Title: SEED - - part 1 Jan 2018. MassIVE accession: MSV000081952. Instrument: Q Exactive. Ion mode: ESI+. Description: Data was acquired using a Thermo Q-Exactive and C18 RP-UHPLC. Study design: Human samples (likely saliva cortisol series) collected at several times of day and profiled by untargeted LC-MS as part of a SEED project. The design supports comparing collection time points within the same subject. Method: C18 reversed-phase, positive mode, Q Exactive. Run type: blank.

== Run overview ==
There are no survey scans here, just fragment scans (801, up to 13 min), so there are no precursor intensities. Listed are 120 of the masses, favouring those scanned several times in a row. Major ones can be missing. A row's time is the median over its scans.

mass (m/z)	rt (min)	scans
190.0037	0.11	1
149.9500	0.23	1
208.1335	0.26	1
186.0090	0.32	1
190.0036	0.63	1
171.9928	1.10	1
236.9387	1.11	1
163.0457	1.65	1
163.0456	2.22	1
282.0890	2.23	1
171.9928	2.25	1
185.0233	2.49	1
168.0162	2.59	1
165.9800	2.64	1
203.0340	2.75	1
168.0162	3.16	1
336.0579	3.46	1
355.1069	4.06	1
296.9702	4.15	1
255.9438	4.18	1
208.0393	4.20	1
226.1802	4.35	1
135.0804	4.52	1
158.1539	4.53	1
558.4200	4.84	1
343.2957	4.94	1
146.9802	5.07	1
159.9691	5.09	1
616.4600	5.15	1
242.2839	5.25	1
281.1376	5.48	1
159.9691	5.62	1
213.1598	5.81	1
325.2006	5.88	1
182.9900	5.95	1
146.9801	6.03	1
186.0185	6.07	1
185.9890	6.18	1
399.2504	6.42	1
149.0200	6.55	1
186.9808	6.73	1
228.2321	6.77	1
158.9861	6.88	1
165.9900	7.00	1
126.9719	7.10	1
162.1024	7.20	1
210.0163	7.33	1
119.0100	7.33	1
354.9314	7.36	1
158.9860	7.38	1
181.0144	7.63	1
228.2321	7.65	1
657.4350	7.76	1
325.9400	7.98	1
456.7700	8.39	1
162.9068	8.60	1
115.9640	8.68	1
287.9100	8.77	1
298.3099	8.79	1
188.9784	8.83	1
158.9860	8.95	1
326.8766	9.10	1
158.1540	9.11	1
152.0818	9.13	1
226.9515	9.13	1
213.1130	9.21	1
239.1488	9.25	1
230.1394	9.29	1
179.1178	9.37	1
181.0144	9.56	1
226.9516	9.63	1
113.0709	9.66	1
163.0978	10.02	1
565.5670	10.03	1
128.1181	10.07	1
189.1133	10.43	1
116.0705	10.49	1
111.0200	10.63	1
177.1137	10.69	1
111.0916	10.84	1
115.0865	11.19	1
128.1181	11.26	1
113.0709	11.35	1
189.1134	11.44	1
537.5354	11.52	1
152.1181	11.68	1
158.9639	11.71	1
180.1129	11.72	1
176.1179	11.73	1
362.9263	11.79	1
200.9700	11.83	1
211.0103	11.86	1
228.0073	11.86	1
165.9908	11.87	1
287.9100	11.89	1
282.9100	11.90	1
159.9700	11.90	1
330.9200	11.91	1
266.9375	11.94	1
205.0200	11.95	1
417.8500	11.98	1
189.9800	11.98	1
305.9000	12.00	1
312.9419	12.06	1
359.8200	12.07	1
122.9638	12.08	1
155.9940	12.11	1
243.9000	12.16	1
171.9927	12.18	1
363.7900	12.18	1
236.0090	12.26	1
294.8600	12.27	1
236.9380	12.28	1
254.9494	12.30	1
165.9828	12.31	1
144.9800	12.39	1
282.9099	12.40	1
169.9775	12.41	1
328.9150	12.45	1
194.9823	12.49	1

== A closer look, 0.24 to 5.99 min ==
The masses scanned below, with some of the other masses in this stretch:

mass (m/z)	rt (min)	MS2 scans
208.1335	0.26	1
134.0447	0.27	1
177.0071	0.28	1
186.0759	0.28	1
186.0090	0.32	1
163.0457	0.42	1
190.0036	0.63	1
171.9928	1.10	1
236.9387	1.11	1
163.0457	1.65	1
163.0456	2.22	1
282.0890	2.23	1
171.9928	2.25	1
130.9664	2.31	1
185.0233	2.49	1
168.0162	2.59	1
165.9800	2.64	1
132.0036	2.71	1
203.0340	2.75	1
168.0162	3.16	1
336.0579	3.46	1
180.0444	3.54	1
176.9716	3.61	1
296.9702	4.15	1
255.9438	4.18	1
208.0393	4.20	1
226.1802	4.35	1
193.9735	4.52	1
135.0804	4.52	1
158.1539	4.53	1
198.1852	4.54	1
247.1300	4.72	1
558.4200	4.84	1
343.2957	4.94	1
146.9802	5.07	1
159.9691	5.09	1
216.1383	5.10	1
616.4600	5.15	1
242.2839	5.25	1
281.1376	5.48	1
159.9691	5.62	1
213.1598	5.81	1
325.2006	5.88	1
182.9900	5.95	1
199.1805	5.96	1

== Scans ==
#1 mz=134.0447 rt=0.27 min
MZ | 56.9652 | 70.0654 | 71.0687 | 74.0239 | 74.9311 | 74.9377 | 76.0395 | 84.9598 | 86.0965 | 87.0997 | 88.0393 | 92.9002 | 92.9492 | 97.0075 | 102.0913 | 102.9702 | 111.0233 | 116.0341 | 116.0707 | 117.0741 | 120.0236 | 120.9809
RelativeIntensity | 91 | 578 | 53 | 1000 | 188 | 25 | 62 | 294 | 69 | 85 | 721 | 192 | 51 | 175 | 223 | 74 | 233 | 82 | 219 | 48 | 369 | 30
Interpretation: Likely Aspartic acid, NC(CC(=O)O)C(=O)O (C4H7NO4, [M+H]+).

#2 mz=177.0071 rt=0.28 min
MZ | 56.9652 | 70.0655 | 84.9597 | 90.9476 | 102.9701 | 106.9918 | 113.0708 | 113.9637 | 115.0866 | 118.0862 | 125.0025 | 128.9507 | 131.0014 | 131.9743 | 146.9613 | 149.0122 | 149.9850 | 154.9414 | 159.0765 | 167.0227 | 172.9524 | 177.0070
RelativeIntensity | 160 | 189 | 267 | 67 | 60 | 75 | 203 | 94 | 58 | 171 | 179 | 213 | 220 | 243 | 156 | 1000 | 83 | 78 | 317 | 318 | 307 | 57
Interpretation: Likely inorganic or metal-containing ion. A better scan would help confirm this.

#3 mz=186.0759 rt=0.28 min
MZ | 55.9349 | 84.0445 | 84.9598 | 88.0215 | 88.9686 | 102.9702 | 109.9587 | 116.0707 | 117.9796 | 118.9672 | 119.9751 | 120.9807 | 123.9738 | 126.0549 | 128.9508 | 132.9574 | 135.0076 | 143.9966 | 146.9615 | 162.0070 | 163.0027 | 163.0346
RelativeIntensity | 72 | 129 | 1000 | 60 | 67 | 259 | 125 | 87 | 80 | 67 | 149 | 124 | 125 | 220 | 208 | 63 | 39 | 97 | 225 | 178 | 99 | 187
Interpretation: The ion is C8H12NO4+. A better scan would help confirm this. Much of the strong signal is not assigned to this ion.

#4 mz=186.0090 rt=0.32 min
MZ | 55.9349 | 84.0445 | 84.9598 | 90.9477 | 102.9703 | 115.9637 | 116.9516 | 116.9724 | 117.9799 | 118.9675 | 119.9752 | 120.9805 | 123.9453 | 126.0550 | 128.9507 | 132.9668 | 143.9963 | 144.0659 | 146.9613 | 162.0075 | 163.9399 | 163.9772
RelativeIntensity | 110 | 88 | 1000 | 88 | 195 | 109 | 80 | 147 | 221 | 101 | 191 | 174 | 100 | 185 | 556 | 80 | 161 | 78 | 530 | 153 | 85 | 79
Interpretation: Likely inorganic or metal-containing ion.

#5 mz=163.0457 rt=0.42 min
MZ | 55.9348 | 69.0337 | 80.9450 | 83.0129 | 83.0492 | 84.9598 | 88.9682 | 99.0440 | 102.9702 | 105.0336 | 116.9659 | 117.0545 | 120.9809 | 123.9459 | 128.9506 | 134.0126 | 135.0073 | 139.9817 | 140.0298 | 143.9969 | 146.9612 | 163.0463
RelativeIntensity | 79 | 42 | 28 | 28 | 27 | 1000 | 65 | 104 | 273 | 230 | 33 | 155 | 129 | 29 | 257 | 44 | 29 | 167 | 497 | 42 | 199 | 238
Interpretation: Unknown.

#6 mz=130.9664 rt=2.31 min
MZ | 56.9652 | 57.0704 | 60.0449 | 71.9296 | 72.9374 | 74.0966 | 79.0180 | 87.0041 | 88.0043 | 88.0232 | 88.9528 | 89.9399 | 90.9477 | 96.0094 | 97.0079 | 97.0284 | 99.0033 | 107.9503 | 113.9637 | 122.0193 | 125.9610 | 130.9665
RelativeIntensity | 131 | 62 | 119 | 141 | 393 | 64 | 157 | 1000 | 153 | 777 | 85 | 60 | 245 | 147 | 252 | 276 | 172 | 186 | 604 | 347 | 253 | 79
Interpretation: Probably not a sample metabolite as such: iron adduct ion, FeC2H5NO2+.

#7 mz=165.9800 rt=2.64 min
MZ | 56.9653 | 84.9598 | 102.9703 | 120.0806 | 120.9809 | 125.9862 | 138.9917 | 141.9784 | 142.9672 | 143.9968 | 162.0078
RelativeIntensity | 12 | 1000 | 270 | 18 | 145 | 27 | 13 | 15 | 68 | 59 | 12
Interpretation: Likely inorganic or metal-containing ion.

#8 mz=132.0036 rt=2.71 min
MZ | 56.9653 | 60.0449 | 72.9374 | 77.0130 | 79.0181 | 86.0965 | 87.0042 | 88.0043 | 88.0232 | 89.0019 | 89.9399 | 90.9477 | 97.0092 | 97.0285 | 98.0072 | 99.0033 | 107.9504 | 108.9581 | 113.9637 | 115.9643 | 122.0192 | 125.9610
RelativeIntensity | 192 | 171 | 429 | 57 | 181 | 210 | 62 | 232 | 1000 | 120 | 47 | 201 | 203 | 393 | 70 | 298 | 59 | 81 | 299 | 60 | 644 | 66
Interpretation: Not annotated.

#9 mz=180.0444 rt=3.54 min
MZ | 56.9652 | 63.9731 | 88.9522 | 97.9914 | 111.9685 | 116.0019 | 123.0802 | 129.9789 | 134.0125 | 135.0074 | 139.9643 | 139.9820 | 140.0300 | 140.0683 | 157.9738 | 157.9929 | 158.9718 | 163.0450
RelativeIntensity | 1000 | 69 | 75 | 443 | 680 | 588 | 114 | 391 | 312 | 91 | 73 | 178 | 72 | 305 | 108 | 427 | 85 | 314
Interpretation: Probably not a sample metabolite as such: calcium adduct ion, CaC6H10N3O+.

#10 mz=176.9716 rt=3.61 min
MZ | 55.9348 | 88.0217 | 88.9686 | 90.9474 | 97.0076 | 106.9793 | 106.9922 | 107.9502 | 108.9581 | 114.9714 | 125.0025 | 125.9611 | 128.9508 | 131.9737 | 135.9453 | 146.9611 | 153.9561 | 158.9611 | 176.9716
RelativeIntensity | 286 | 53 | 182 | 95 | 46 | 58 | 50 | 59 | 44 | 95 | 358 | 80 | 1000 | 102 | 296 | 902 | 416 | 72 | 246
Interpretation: Likely inorganic or metal-containing ion.

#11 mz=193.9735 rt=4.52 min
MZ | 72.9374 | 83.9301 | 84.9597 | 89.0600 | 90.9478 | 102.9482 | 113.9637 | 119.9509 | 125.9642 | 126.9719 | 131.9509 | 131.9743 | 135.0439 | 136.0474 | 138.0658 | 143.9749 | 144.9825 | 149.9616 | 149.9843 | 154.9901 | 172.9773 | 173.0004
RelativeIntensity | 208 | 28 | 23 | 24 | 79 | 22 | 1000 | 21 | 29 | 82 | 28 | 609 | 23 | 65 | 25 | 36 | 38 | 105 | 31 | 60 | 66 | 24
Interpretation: Likely inorganic or metal-containing ion.

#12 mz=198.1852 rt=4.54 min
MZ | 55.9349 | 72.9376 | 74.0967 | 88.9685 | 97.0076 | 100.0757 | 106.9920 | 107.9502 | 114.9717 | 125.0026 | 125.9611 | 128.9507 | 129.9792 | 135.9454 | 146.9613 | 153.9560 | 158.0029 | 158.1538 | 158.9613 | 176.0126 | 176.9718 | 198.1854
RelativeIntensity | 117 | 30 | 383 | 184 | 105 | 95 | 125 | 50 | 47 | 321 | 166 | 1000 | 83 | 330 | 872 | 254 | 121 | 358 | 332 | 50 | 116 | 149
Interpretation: The ion is C12H24NO+. A better scan would help confirm this. Much of the strong signal is not assigned to this ion.

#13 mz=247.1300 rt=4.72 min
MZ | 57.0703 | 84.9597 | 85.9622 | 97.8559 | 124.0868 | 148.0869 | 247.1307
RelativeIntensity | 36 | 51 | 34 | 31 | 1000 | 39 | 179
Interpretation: Unknown.

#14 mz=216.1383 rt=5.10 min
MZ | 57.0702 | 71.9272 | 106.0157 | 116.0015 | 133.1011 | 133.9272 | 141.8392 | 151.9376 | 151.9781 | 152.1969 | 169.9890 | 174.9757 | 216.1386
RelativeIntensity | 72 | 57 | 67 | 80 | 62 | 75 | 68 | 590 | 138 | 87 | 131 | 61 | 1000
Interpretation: The ion is C14H18NO+. A better scan would help confirm this.

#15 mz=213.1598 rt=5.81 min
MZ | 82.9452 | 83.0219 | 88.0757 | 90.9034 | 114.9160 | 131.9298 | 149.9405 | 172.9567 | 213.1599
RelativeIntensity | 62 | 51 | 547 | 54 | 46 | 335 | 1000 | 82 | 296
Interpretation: Best ion formula, uncertain: C11H21N2O2+. This spectrum alone may not be enough to confirm it. Much of the strong signal is not assigned to this ion.

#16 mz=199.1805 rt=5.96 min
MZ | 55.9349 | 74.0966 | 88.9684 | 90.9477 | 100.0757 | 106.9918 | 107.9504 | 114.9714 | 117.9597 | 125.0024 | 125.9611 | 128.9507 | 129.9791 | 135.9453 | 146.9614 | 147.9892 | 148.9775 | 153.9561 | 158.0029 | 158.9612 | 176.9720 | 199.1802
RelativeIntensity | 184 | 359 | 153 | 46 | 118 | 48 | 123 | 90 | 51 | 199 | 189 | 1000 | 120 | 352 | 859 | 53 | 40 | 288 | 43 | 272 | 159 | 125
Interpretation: Likely inorganic or metal-containing ion.

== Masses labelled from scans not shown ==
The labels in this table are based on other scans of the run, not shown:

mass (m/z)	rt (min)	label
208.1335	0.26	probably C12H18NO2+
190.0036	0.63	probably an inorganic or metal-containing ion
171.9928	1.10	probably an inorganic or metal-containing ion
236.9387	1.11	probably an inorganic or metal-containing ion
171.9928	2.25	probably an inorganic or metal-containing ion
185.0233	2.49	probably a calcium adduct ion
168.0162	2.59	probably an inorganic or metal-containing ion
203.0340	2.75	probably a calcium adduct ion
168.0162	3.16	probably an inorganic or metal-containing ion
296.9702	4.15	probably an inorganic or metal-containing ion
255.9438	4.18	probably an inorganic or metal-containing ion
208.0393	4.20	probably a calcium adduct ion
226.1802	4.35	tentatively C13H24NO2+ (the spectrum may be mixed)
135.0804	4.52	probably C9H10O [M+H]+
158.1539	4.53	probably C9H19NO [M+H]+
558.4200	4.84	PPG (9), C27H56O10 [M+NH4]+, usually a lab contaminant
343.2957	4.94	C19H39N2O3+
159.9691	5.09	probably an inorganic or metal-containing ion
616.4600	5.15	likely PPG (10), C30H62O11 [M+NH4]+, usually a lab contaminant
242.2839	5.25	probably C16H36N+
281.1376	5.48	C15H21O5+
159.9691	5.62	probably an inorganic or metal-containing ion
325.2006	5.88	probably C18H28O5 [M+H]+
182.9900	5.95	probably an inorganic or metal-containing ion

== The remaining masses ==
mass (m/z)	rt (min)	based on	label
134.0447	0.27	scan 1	likely Aspartic acid, C4H7NO4 [M+H]+
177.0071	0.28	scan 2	probably an inorganic or metal-containing ion
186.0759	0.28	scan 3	probably C8H12NO4+ (the spectrum may be mixed)
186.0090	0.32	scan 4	probably an inorganic or metal-containing ion
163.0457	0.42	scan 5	no label
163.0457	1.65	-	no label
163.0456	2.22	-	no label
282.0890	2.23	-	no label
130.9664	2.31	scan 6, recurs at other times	probably an iron adduct ion (perhaps background, or a peak's tail)
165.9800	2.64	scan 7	probably an inorganic or metal-containing ion
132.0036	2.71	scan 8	no label
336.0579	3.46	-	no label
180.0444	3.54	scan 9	probably a calcium adduct ion
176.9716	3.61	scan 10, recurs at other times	probably an inorganic or metal-containing ion (perhaps background, or a peak's tail)
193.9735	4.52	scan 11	probably an inorganic or metal-containing ion
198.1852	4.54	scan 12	probably C12H24NO+ (the spectrum may be mixed)
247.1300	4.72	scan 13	no label
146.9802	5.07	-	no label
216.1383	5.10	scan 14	probably C14H18NO+
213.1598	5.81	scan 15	tentatively C11H21N2O2+ (the spectrum may be mixed)
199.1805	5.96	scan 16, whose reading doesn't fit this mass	no label